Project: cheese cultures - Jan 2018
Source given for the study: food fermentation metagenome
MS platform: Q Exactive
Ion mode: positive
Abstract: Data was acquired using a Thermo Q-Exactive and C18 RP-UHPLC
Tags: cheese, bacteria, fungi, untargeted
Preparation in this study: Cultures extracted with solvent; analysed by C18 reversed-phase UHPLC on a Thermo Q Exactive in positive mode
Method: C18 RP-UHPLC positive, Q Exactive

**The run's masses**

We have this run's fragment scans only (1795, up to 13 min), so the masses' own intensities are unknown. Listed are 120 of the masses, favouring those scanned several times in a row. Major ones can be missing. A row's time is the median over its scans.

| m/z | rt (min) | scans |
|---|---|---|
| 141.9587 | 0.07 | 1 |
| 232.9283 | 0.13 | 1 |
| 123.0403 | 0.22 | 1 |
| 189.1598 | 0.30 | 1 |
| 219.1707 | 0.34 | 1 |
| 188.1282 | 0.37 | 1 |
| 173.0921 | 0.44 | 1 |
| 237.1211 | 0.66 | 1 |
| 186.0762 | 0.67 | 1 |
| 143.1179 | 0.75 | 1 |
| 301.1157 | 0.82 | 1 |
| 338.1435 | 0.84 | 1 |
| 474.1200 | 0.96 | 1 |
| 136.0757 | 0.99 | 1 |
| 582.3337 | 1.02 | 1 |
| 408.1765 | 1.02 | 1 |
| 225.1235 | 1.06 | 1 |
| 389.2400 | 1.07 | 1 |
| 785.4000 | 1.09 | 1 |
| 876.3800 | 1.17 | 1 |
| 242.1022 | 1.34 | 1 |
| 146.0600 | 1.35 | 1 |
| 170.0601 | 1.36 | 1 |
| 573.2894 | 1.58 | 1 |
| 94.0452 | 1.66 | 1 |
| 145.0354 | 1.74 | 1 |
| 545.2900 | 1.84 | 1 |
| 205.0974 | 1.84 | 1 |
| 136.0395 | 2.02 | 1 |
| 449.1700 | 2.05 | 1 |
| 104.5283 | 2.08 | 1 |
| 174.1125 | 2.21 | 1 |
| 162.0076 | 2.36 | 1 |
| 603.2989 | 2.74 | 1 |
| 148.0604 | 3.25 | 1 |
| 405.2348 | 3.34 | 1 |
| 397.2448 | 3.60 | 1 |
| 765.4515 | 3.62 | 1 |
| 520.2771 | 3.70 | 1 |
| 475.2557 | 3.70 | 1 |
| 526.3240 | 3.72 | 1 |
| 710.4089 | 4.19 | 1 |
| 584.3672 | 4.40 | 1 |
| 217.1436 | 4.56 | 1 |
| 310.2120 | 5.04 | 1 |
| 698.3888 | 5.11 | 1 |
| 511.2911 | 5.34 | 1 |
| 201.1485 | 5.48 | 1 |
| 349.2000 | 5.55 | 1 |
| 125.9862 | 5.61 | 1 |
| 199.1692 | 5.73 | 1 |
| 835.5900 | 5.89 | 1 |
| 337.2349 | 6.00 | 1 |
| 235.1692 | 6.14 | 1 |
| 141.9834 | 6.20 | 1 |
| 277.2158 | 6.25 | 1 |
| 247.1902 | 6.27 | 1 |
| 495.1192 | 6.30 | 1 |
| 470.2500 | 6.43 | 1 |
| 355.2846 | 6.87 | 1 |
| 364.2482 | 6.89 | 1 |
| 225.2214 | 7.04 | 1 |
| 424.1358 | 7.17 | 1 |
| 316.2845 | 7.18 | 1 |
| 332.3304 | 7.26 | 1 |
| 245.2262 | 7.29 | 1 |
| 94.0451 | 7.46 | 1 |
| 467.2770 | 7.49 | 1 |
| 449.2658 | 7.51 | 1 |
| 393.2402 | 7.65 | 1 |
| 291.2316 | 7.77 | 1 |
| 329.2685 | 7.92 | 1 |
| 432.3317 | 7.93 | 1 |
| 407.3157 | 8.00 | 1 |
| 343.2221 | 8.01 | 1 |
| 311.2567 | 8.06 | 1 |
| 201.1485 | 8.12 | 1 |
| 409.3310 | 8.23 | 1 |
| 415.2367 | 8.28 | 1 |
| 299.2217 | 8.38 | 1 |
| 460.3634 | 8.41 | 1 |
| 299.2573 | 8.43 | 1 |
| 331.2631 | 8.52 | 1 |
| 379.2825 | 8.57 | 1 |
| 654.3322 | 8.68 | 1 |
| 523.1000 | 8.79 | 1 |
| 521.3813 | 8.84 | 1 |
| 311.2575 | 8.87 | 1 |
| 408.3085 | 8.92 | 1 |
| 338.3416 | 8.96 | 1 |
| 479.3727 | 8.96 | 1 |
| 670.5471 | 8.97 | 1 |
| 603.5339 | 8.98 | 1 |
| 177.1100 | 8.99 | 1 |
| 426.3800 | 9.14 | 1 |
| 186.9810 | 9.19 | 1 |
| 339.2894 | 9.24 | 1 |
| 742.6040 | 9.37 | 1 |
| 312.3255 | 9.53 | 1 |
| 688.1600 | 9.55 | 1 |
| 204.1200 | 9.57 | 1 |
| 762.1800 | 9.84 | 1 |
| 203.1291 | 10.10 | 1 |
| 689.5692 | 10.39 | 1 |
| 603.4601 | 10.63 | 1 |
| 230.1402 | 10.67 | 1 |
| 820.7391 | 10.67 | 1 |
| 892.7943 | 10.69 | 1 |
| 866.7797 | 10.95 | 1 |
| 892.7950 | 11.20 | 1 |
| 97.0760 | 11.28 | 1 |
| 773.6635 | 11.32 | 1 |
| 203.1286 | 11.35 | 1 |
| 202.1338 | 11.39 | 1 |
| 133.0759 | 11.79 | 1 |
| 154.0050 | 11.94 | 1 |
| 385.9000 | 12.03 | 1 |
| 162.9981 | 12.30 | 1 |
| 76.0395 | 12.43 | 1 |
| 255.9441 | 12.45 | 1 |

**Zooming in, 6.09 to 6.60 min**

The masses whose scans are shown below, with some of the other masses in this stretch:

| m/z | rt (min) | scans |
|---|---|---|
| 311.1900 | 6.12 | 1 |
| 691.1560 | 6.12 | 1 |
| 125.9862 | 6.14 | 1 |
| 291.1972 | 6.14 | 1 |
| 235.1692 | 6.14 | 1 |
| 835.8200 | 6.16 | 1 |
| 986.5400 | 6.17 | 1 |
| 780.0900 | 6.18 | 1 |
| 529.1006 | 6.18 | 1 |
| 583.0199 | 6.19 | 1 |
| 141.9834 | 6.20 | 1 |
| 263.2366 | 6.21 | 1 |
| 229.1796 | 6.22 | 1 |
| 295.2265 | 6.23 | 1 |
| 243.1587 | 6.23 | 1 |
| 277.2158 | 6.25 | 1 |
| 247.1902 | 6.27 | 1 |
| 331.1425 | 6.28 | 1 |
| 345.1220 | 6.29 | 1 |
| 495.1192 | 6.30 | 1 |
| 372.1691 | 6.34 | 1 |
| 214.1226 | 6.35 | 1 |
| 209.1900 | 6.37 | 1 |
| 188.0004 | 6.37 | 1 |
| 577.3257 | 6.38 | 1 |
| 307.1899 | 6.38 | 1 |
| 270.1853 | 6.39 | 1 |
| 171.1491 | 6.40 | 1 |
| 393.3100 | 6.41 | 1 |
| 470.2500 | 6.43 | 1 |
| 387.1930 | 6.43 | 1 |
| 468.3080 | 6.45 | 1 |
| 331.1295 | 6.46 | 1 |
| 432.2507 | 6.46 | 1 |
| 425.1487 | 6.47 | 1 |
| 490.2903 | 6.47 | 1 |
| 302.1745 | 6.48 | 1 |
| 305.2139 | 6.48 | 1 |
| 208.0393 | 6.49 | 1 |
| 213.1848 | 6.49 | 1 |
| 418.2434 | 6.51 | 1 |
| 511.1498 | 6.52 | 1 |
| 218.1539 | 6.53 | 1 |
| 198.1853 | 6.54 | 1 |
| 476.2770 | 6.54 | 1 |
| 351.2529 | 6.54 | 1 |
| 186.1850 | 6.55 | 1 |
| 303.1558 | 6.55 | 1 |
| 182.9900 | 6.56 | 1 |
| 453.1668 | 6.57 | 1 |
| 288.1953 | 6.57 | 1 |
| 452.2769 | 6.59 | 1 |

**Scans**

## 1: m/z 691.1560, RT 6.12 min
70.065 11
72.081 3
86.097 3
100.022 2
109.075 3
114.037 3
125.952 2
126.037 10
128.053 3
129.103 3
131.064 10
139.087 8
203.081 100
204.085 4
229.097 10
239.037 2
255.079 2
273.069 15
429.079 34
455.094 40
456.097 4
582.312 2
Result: Low-mass fragments fit 139.087 C7H11N2O+, 70.065 C4H8N+.

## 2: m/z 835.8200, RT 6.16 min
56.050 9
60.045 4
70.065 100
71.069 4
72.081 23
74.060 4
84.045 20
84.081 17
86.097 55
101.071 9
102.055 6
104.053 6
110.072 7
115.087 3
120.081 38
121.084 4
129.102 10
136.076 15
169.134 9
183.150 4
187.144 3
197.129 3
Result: Low-mass fragments fit 169.134 C9H17N2O+, 136.076 C8H10NO+, 120.081 C8H10N+, 110.072 C5H8N3+, 102.055 C4H8NO2+, 101.071 C4H9N2O+, 86.097 C5H12N+, 84.081 C5H10N+, 84.045 C4H6NO+, 72.081 C4H10N+, 70.065 C4H8N+, 56.050 C3H6N+. Often a marker: 136.076 (tyrosine immonium), 120.081 (phenylalanine immonium), 86.097 (leucine or isoleucine immonium); isomers are possible.

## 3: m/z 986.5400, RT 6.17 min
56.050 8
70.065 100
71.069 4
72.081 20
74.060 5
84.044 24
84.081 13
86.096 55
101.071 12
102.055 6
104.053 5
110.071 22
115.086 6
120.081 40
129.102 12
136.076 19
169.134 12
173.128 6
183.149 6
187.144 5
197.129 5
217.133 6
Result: Low-mass fragments fit 173.128 C8H17N2O2+, 169.134 C9H17N2O+, 136.076 C8H10NO+, 129.102 C6H13N2O+, 120.081 C8H10N+, 115.086 C5H11N2O+, 110.071 C5H8N3+, 102.055 C4H8NO2+, 101.071 C4H9N2O+, 86.096 C5H12N+, 84.081 C5H10N+, 84.044 C4H6NO+, 72.081 C4H10N+, 70.065 C4H8N+, 56.050 C3H6N+. Often a marker: 136.076 (tyrosine immonium), 120.081 (phenylalanine immonium), 110.071 (histidine immonium); isomers are possible.

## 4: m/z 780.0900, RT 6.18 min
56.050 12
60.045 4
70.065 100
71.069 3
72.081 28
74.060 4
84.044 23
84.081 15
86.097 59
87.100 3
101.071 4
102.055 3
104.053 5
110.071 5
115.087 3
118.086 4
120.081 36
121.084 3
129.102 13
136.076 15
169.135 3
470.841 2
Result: Low-mass fragments fit 136.076 C8H10NO+, 129.102 C6H13N2O+, 120.081 C8H10N+, 86.097 C5H12N+, 84.081 C5H10N+, 84.044 C4H6NO+, 72.081 C4H10N+, 70.065 C4H8N+, 56.050 C3H6N+. Often a marker: 136.076 (tyrosine immonium), 120.081 (phenylalanine immonium), 86.097 (leucine or isoleucine immonium); isomers are possible.

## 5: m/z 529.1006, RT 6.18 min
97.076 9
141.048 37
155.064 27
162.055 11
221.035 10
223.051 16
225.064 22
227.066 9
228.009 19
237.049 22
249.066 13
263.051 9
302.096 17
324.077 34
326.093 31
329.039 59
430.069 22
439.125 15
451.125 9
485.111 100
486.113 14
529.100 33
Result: Ion C22H26N4NaO4S3+, likely [M+Na]+ of C22H26N4O4S3; structure open. Confidence 0.90.
Peaks:
97.076 C5H9N2+
141.048 C6H9N2S+
155.064 C7H11N2S+
162.055 C9H8NO2+
228.009 C10H7NNaO2S+
324.077 C15H15N3NaO2S+
430.069 C18H21N3NaO2S3+ (C4H5NO2 lost)
451.125 C21H24N4NaO2S2+ (CH2O2S lost)
485.111 C21H26N4NaO2S3+ (CO2 lost)
529.100 C22H26N4NaO4S3+ (precursor)

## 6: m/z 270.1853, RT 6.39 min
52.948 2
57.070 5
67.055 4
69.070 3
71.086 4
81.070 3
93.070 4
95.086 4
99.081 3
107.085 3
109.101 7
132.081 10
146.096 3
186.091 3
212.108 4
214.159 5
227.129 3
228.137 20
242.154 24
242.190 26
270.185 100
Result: Ion formula probably C18H24NO+. Confidence 0.69.
Peaks:
57.070 C4H9+
67.055 C5H7+
69.070 C5H9+
71.086 C5H11+ (C13H13NO lost)
81.070 C6H9+ (C12H15NO lost)
93.070 C7H9+ (C11H15NO lost)
95.086 C7H11+ (C11H13NO lost)
99.081 C6H11O+ (C12H13N lost)
107.085 C8H11+ (C10H13NO lost)
109.101 C8H13+ (C10H11NO lost)
132.081 C9H10N+ (C9H14O lost)
146.096 C10H12N+ (C8H12O lost)
186.091 C12H12NO+ (C6H12 lost)
212.108 C14H14NO+ (C4H10 lost)
214.159 C15H20N+ (C3H4O lost)
242.154 C16H20NO+ (C2H4 lost)
242.190 C17H24N+ (CO lost)
270.185 C18H24NO+ (precursor)

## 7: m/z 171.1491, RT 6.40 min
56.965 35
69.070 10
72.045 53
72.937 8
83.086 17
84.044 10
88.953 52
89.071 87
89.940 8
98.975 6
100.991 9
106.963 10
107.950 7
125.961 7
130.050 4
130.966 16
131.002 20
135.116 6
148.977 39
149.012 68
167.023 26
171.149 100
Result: Ion C9H19N2O+, likely [M+H]+ of C9H18N2O; structure open.

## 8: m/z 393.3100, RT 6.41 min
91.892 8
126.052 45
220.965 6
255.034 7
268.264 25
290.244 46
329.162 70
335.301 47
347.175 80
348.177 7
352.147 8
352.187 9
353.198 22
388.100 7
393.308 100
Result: Ion formula probably C21H42N2NaO3+. This scan alone may not settle the call.

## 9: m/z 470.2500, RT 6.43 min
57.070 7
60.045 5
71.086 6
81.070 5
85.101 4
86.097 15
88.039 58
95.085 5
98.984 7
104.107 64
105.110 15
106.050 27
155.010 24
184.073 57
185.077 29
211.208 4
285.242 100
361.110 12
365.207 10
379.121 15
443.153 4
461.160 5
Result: Likely the lipid LPS 14:0 (C20H40NO9P, [M+H]+). This scan alone may not settle the call. Confidence 0.74.
Peaks:
57.070 C4H9+
60.045 C2H6NO+
71.086 C5H11+
81.070 C6H9+
85.101 C6H13+
86.097 C5H12N+
88.039 C3H6NO2+
95.085 C7H11+
98.984 H4O4P+
104.107 C5H14NO+
106.050 C3H8NO3+
155.010 C3H8O5P+
184.073 C5H15NO4P+
285.242 C17H33O3+ (C3H8NO6P lost)

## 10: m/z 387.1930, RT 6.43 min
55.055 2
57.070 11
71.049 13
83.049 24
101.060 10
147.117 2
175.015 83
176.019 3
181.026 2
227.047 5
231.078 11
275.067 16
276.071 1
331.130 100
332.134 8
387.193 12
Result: Ion formula probably C21H27N2O5+. Confidence 0.75.
Peaks:
57.070 C4H9+
71.049 C4H7O+
83.049 C5H7O+
101.060 C5H9O2+
275.067 C13H11N2O5+ (C8H16 lost)
331.130 C17H19N2O5+ (C4H8 lost)
387.193 C21H27N2O5+ (precursor)

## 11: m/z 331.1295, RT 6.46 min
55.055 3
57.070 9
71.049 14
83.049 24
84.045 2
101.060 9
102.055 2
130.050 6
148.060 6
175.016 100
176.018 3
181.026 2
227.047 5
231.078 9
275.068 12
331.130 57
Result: Candidate ion formulas, none certain: C12H24N2NaO5S+ 0.18. Mass differences fit C4H8 to 275.068. Low-mass fragments fit 130.050 C5H8NO3+, 101.060 C5H9O2+, 83.049 C5H7O+, 71.049 C4H7O+, 57.070 C4H9+.

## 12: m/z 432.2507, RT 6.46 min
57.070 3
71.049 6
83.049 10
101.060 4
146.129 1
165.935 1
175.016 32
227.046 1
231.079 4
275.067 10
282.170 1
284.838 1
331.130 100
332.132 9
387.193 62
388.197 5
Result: Candidate ion formulas, none certain: C21H39NO6P+ 0.54. The first would be C21H38NO6P as [M+H]+. If C21H39NO6P+: fragment formulas: 387.193 C19H32O6P+, 331.130 C15H24O6P+, 275.067 C11H16O6P+, 231.079 C10H16O4P+, 175.016 C6H8O4P+, 101.060 C5H9O2+, 83.049 C5H7O+, 71.049 C4H7O+. Mass differences fit C2H7N to 387.193.

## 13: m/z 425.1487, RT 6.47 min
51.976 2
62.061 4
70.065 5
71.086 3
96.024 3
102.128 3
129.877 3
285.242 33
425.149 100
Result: Low-mass fragments fit 102.128 C6H16N+, 71.086 C5H11+, 70.065 C4H8N+, 62.061 C2H8NO+. Often a marker: 70.065 (proline immonium); isomers are possible.

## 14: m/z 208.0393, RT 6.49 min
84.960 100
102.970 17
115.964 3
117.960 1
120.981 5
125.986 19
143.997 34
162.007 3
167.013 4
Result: Probably not a sample metabolite as such: calcium adduct ion, CaC7H10N3O2+. Confidence 0.80.

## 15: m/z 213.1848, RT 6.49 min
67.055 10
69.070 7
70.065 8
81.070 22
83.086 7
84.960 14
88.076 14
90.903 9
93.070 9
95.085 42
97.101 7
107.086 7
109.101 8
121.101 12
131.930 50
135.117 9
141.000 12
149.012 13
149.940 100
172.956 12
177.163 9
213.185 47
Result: Ion C13H25O2+, likely [M+H]+ of C13H24O2; structure open. Some main peaks are unassigned, so the spectrum may be mixed.

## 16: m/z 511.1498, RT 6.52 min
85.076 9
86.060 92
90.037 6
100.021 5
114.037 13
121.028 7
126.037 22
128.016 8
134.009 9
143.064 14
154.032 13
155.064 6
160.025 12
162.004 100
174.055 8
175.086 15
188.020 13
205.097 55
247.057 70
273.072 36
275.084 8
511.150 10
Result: Low-mass fragments fit 86.060 C4H8NO+, 85.076 C4H9N2+.

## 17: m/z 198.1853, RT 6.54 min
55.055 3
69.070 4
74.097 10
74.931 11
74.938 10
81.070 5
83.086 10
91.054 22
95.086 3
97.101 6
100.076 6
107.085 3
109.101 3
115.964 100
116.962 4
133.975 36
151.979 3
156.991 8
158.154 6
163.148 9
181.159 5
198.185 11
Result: Composition C12H24NO+; not identified further. Some main peaks are unassigned, so the spectrum may be mixed.

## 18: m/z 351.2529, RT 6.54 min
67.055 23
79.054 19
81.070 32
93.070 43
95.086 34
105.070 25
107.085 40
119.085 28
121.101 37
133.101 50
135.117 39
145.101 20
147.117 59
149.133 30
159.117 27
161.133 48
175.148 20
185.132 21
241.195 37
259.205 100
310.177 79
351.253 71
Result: Ion C21H35O4+, likely [M+H]+ of C21H34O4; structure open. Confidence 0.92.
Peaks:
67.055 C5H7+
79.054 C6H7+
81.070 C6H9+
93.070 C7H9+
95.086 C7H11+
105.070 C8H9+
107.085 C8H11+
119.085 C9H11+
121.101 C9H13+
133.101 C10H13+
135.117 C10H15+
145.101 C11H13+
147.117 C11H15+
149.133 C11H17+
159.117 C12H15+ (C9H20O4 lost)
161.133 C12H17+ (C9H18O4 lost)
175.148 C13H19+ (C8H16O4 lost)
185.132 C14H17+
241.195 C18H25+
259.205 C18H27O+ (C3H8O3 lost)
351.253 C21H35O4+ (precursor)

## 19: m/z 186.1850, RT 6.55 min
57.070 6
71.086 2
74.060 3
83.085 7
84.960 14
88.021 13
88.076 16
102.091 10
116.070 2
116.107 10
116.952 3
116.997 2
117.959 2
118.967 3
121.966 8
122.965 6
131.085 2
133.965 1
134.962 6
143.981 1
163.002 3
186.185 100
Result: Ion C11H24NO+, likely [M+H]+ of C11H23NO; structure open.

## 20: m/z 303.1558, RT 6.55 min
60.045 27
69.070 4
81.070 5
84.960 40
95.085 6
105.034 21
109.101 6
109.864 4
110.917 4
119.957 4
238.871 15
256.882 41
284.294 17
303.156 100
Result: Low-mass fragments fit 109.101 C8H13+, 95.085 C7H11+, 81.070 C6H9+, 69.070 C5H9+, 60.045 C2H6NO+.

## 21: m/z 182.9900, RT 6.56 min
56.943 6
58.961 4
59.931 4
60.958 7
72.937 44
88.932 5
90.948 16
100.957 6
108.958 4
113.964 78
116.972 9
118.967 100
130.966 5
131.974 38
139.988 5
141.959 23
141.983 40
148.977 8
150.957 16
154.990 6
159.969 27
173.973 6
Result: Reads as inorganic or metal-containing ion. Confidence 0.80.

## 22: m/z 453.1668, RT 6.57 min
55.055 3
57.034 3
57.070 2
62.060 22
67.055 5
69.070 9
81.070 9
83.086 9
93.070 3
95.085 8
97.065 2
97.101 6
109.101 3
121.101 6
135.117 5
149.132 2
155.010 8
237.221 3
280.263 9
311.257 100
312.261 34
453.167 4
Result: Low-mass fragments fit 135.117 C10H15+, 121.101 C9H13+, 97.101 C7H13+, 95.085 C7H11+, 83.086 C6H11+, 81.070 C6H9+, 69.070 C5H9+, 67.055 C5H7+, 62.060 C2H8NO+.

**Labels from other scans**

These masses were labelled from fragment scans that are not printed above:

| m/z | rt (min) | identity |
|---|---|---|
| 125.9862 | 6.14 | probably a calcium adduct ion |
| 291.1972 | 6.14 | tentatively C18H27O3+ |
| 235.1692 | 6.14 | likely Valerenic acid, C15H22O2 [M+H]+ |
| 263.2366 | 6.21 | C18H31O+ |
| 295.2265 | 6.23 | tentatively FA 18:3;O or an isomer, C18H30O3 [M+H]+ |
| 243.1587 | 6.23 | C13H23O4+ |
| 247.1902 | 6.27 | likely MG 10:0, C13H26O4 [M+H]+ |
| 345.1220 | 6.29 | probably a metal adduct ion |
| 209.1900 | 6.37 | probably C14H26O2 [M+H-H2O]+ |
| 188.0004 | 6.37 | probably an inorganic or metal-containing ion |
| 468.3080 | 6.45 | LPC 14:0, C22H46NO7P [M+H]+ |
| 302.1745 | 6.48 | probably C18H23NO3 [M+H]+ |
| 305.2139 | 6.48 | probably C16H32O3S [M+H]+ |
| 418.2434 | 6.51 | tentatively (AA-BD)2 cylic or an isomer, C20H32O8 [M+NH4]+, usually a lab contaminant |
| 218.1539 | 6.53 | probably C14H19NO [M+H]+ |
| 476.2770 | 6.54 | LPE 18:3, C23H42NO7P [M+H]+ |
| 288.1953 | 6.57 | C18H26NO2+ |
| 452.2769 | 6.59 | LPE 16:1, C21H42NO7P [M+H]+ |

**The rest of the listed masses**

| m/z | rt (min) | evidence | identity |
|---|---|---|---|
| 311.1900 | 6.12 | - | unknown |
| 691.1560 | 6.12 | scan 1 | unknown |
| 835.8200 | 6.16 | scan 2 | unknown |
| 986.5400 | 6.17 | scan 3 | unknown |
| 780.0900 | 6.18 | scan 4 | unknown |
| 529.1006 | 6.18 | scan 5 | probably C22H26N4O4S3 [M+Na]+ |
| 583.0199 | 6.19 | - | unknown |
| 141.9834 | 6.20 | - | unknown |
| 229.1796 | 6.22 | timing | probably [M+H-H2O]+ of the molecule that gives 247.1902 (likely MG 10:0) |
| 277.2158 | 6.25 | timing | probably [M+H-H2O]+ of the molecule that gives 295.2265 (tentatively FA 18:3;O or an isomer) |
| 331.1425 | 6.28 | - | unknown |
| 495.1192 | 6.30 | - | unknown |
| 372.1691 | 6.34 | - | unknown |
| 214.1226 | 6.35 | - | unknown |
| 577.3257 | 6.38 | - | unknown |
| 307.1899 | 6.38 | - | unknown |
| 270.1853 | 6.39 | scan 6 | tentatively C18H24NO+ |
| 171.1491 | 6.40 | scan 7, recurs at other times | probably C9H18N2O [M+H]+ (perhaps background, or a peak's tail) |
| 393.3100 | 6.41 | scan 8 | tentatively C21H42N2NaO3+ |
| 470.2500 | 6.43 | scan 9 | likely LPS 14:0, C20H40NO9P [M+H]+ |
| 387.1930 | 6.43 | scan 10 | tentatively C21H27N2O5+ |
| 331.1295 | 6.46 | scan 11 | unknown |
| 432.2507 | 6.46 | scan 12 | unknown |
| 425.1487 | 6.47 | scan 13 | unknown |
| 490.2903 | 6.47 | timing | probably [M+Na]+ of the molecule that gives 468.3080 (LPC 14:0) |
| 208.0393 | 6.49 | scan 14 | probably a calcium adduct ion |
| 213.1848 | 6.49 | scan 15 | probably C13H24O2 [M+H]+ (the spectrum may be mixed) |
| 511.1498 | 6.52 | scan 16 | unknown |
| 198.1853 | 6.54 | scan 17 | probably C12H24NO+ (the spectrum may be mixed) |
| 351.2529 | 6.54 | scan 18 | probably C21H34O4 [M+H]+ |
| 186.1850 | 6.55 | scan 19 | probably C11H23NO [M+H]+ |
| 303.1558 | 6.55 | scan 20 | unknown |
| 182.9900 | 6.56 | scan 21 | probably an inorganic or metal-containing ion |
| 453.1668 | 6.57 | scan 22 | unknown |

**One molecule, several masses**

- At 6.23 min, 2 masses probably come from one molecule, tentatively FA 18:3;O or an isomer (C18H30O3): 295.2265 [M+H]+ and 277.2158 [M+H-H2O]+.
- At 6.27 min, 2 masses probably come from one molecule, likely MG 10:0 (C13H26O4): 247.1902 [M+H]+ and 229.1796 [M+H-H2O]+.
- At 6.45 min, 2 masses probably come from one molecule, LPC 14:0 (C22H46NO7P): 468.3080 [M+H]+ and 490.2903 [M+Na]+.